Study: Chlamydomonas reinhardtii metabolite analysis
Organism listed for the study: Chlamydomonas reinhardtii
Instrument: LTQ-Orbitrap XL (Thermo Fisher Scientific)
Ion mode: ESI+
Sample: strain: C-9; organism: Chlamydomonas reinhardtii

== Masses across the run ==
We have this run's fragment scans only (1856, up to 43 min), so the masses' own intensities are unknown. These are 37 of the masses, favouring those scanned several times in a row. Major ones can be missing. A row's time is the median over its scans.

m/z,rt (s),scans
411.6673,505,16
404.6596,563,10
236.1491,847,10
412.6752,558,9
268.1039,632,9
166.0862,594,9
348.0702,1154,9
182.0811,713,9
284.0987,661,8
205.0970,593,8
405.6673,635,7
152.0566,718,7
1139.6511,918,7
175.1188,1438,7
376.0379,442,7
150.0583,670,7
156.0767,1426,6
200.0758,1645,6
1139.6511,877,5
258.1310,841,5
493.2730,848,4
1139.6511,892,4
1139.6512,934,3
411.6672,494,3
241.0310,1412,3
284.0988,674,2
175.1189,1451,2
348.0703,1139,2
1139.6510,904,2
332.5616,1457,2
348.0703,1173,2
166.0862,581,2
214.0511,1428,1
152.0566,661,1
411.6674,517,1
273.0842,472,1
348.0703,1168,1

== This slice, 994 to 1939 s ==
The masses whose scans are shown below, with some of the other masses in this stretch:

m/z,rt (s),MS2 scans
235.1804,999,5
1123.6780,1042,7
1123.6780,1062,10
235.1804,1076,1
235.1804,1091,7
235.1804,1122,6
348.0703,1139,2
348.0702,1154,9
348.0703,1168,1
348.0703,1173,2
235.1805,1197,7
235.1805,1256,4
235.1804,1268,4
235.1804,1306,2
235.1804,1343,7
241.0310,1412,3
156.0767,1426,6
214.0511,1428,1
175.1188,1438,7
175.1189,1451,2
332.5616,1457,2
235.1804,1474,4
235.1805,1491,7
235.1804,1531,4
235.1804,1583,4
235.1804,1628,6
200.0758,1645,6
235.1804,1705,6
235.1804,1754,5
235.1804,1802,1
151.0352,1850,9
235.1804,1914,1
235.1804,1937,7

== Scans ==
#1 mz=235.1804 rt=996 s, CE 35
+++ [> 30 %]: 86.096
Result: C14H23N2O+; most likely C14H22N2O as [M+H]+. No structure assigned. Class: Benzene and substituted derivatives.
Peak assignments:
- 86.096 = C5H12N+

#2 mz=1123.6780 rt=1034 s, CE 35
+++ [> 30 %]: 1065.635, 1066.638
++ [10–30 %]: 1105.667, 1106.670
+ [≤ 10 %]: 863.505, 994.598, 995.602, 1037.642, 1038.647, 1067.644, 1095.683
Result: Tentative composition C60H92N8NaO11+.
Peak assignments:
- 1105.667 = C60H90N8NaO10+ loss of H2O
- 1065.635 = C57H86N8NaO10+ loss of C3H6O
Structure candidates for C60H92N8O11 [M+Na]+, most likely first:
- Aureobasidin A, CCC(C)C1NC(=O)C2CCCN2C(=O)C(Cc2ccccc2)N(C)C(=O)C(Cc2ccccc2)NC(=O)C(C(C)C)N(C)C(=O)C(C(C)CC)OC(=O)C(C(C)(C)O)N(C)C(=O)C(CC(C)C)NC(=O)C(C(C)C)N(C)C1=O 29%
- something else 71%

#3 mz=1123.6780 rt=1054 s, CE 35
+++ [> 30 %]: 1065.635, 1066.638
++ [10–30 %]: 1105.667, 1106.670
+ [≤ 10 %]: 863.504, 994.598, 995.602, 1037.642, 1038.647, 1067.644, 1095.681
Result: Tentative composition C60H92N8NaO11+.
Peak assignments:
- 1105.667 = C60H90N8NaO10+ loss of H2O
- 1065.635 = C57H86N8NaO10+ loss of C3H6O
- 994.598 = C54H81N7NaO9+
Structure candidates for C60H92N8O11 [M+Na]+, most likely first:
- Aureobasidin A, CCC(C)C1NC(=O)C2CCCN2C(=O)C(Cc2ccccc2)N(C)C(=O)C(Cc2ccccc2)NC(=O)C(C(C)C)N(C)C(=O)C(C(C)CC)OC(=O)C(C(C)(C)O)N(C)C(=O)C(CC(C)C)NC(=O)C(C(C)C)N(C)C1=O 29%
- something else 71%

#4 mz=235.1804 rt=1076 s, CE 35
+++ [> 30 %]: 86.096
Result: C14H23N2O+; most likely C14H22N2O as [M+H]+. No structure assigned.
Peak assignments:
- 86.096 = C5H12N+

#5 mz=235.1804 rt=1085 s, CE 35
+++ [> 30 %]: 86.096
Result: C14H23N2O+; most likely C14H22N2O as [M+H]+. No structure assigned. A better scan would help confirm this.
Peak assignments:
- 86.096 = C5H12N+

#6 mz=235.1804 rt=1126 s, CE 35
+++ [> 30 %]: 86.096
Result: C14H23N2O+; most likely C14H22N2O as [M+H]+. No structure assigned.
Peak assignments:
- 86.096 = C5H12N+

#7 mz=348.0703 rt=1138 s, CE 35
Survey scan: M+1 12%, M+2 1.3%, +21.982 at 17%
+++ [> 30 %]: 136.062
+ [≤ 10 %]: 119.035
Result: Tentatively adenosine 5'-monophosphate, Nc1ncnc2c1ncn2C1OC(COP(=O)(O)O)C(O)C1O (C10H14N5O7P, [M+H]+).
Peak assignments:
- 136.062 = C5H6N5+
- 119.035 = C5H3N4+
Structure candidates for C10H14N5O7P [M+H]+, most likely first:
- adenosine 5'-monophosphate, Nc1ncnc2c1ncn2C1OC(COP(=O)(O)O)C(O)C1O 57%
- 3'-AMP, Nc1ncnc2c1ncn2C1OC(CO)C(OP(=O)(O)O)C1O 5%
- 2'-Adenylic acid, Nc1ncnc2c1ncn2C1OC(CO)C(O)C1OP(=O)(O)O 4%
- something else 34%

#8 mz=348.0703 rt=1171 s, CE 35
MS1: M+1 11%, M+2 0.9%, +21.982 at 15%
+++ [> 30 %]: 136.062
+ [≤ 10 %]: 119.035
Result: Ion formula C10H15N5O7P+; adduct and structure open.
Peak assignments:
- 136.062 = C5H6N5+
- 119.035 = C5H3N4+
Structure candidates for C10H14N5O7P [M+H]+, most likely first:
- 2'-Adenylic acid, Nc1ncnc2c1ncn2C1OC(CO)C(O)C1OP(=O)(O)O 18%
- adenosine 5'-monophosphate, Nc1ncnc2c1ncn2C1OC(COP(=O)(O)O)C(O)C1O 4%
- something else 78%

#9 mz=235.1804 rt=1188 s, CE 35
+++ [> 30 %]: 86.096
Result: C14H23N2O+; most likely C14H22N2O as [M+H]+. No structure assigned.
Peak assignments:
- 86.096 = C5H12N+

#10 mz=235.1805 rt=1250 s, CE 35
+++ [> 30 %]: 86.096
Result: C14H23N2O+; most likely C14H22N2O as [M+H]+. No structure assigned. A better scan would help confirm this.
Peak assignments:
- 86.096 = C5H12N+

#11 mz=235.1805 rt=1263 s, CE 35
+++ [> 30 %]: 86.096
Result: C14H23N2O+; most likely C14H22N2O as [M+H]+. No structure assigned. A better scan would help confirm this.
Peak assignments:
- 86.096 = C5H12N+

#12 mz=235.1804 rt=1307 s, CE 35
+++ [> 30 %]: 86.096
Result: C14H23N2O+; most likely C14H22N2O as [M+H]+. No structure assigned. A better scan would help confirm this.
Peak assignments:
- 86.096 = C5H12N+

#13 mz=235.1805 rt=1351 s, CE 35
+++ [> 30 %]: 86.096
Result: C14H23N2O+; most likely C14H22N2O as [M+H]+. No structure assigned. A better scan would help confirm this.
Peak assignments:
- 86.096 = C5H12N+

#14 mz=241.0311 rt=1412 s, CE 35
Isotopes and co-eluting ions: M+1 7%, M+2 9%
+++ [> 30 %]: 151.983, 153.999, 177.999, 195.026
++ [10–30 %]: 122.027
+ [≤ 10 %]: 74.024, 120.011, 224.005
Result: Level 2: Cystine | C6H12N2O4S2 | [M+H]+ | NC(CSSCC(N)C(=O)O)C(=O)O. Class: Organic acids and derivatives / Carboxylic acids and derivatives.
Peak assignments:
- 224.005 = C6H10NO4S2+ loss of NH3
- 195.026 = C5H11N2O2S2+ loss of CH2O2
- 177.999 = C5H8NO2S2+ loss of CH5NO2
- 153.999 = C3H8NO2S2+ loss of C3H5NO2
- 151.983 = C3H6NO2S2+ loss of C3H7NO2
- 122.027 = C3H8NO2S+
- 120.011 = C3H6NO2S+
- 74.024 = C2H4NO2+

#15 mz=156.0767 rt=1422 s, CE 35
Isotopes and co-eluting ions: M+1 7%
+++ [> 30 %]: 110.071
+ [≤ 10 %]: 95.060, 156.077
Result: C6H9N3O2, seen as [M+H]+; assigned to histidine, NC(Cc1c[nH]cn1)C(=O)O. Class: Carboxylic acids and derivatives.
Peak assignments:
- 156.077 = C6H10N3O2+ (precursor)
- 110.071 = C5H8N3+ histidine immonium
Structure candidates for C6H9N3O2 [M+H]+, most likely first:
- histidine, NC(Cc1c[nH]cn1)C(=O)O 92%
- something else 8%

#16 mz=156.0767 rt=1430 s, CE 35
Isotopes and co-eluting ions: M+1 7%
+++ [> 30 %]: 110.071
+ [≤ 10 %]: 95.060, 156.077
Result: C6H9N3O2, seen as [M+H]+; assigned to histidine, NC(Cc1c[nH]cn1)C(=O)O. Class: Carboxylic acids and derivatives.
Peak assignments:
- 156.077 = C6H10N3O2+ (precursor)
- 110.071 = C5H8N3+ histidine immonium
Structure candidates for C6H9N3O2 [M+H]+, most likely first:
- histidine, NC(Cc1c[nH]cn1)C(=O)O 92%
- something else 8%

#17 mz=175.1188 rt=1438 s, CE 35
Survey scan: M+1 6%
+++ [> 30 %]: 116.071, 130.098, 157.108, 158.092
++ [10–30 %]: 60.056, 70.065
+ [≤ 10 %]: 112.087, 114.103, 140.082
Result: Likely Arginine, NC(N)=NCCCC(N)C(=O)O (C6H14N4O2, [M+H]+). Class: Carboxylic acids and derivatives.
Peak assignments:
- 158.092 = C6H12N3O2+ loss of NH3
- 157.108 = C6H13N4O+ loss of H2O
- 140.082 = C6H10N3O+ loss of H2O + NH3
- 130.098 = C5H12N3O+ loss of CH3NO
- 116.071 = C5H10NO2+ (*CCCC(N)C(=O)O)
- 114.103 = C5H12N3+ loss of CH3NO2
- 112.087 = C5H10N3+ loss of CH5NO2
- 70.065 = C4H8N+
Structure candidates for C6H14N4O2 [M+H]+, most likely first:
- Arginine, NC(N)=NCCCC(N)C(=O)O 88%
- something else 12%

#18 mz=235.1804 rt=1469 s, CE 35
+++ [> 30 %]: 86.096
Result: C14H23N2O+; most likely C14H22N2O as [M+H]+. No structure assigned. A better scan would help confirm this.
Peak assignments:
- 86.096 = C5H12N+

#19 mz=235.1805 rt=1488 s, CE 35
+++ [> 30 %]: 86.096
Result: C14H23N2O+; most likely C14H22N2O as [M+H]+. No structure assigned. A better scan would help confirm this.
Peak assignments:
- 86.096 = C5H12N+

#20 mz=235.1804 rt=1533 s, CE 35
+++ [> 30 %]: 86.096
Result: C14H23N2O+; most likely C14H22N2O as [M+H]+. No structure assigned. A better scan would help confirm this.
Peak assignments:
- 86.096 = C5H12N+

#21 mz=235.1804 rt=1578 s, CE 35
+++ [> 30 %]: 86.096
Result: C14H23N2O+; most likely C14H22N2O as [M+H]+. No structure assigned. A better scan would help confirm this.
Peak assignments:
- 86.096 = C5H12N+

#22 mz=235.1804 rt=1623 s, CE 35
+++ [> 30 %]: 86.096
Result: C14H23N2O+; most likely C14H22N2O as [M+H]+. No structure assigned. A better scan would help confirm this.
Peak assignments:
- 86.096 = C5H12N+

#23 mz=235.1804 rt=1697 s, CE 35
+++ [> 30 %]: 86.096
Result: C14H23N2O+; most likely C14H22N2O as [M+H]+. No structure assigned. A better scan would help confirm this.
Peak assignments:
- 86.096 = C5H12N+

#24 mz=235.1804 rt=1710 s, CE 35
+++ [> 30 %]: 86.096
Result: C14H23N2O+; most likely C14H22N2O as [M+H]+. No structure assigned. A better scan would help confirm this.
Peak assignments:
- 86.096 = C5H12N+

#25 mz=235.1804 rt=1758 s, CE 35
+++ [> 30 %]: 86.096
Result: C14H23N2O+; most likely C14H22N2O as [M+H]+. No structure assigned. A better scan would help confirm this.
Peak assignments:
- 86.096 = C5H12N+

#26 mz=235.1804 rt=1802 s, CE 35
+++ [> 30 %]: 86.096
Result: C14H23N2O+; most likely C14H22N2O as [M+H]+. No structure assigned. A better scan would help confirm this.
Peak assignments:
- 86.096 = C5H12N+

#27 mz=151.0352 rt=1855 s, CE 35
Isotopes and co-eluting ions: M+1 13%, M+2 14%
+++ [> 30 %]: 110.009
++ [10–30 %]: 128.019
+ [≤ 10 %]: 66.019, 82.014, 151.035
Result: Probably not a sample metabolite as such: magnesium adduct ion, MgC5H7N2O2+.

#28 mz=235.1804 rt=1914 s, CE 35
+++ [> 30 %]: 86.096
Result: C14H23N2O+; most likely C14H22N2O as [M+H]+. No structure assigned. A better scan would help confirm this.
Peak assignments:
- 86.096 = C5H12N+

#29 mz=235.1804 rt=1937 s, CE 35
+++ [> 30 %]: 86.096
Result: C14H23N2O+; most likely C14H22N2O as [M+H]+. No structure assigned. A better scan would help confirm this.
Peak assignments:
- 86.096 = C5H12N+

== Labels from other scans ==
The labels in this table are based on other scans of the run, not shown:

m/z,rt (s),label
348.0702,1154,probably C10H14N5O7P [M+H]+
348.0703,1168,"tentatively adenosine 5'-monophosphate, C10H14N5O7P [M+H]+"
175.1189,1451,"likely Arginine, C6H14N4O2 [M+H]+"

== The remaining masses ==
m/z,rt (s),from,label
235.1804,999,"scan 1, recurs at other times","probably C14H22N2O [M+H]+ (perhaps background, or a peak's tail)"
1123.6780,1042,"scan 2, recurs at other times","tentatively C60H92N8NaO11+ (perhaps background, or a peak's tail)"
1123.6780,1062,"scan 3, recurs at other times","tentatively C60H92N8NaO11+ (perhaps background, or a peak's tail)"
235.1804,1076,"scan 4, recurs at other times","probably C14H22N2O [M+H]+ (perhaps background, or a peak's tail)"
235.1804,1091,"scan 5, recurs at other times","probably C14H22N2O [M+H]+ (perhaps background, or a peak's tail)"
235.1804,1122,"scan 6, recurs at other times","probably C14H22N2O [M+H]+ (perhaps background, or a peak's tail)"
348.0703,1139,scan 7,"tentatively adenosine 5'-monophosphate, C10H14N5O7P [M+H]+"
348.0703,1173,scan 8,C10H15N5O7P+
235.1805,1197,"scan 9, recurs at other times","probably C14H22N2O [M+H]+ (perhaps background, or a peak's tail)"
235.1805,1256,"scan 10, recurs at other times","probably C14H22N2O [M+H]+ (perhaps background, or a peak's tail)"
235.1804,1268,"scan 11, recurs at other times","probably C14H22N2O [M+H]+ (perhaps background, or a peak's tail)"
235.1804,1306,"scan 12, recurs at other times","probably C14H22N2O [M+H]+ (perhaps background, or a peak's tail)"
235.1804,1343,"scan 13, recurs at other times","probably C14H22N2O [M+H]+ (perhaps background, or a peak's tail)"
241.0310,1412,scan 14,"putatively Cystine, C6H12N2O4S2 [M+H]+"
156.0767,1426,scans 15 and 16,"histidine, C6H9N3O2 [M+H]+"
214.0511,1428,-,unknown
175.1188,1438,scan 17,"likely Arginine, C6H14N4O2 [M+H]+"
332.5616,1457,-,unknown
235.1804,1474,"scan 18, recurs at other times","probably C14H22N2O [M+H]+ (perhaps background, or a peak's tail)"
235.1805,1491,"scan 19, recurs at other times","probably C14H22N2O [M+H]+ (perhaps background, or a peak's tail)"
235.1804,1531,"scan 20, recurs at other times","probably C14H22N2O [M+H]+ (perhaps background, or a peak's tail)"
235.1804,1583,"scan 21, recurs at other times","probably C14H22N2O [M+H]+ (perhaps background, or a peak's tail)"
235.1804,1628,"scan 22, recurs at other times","probably C14H22N2O [M+H]+ (perhaps background, or a peak's tail)"
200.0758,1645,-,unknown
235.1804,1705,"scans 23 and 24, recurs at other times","probably C14H22N2O [M+H]+ (perhaps background, or a peak's tail)"
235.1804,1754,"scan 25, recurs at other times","probably C14H22N2O [M+H]+ (perhaps background, or a peak's tail)"
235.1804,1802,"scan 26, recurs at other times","probably C14H22N2O [M+H]+ (perhaps background, or a peak's tail)"
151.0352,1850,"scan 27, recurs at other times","probably a magnesium adduct ion (perhaps background, or a peak's tail)"
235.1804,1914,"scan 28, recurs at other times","probably C14H22N2O [M+H]+ (perhaps background, or a peak's tail)"
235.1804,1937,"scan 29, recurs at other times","probably C14H22N2O [M+H]+ (perhaps background, or a peak's tail)"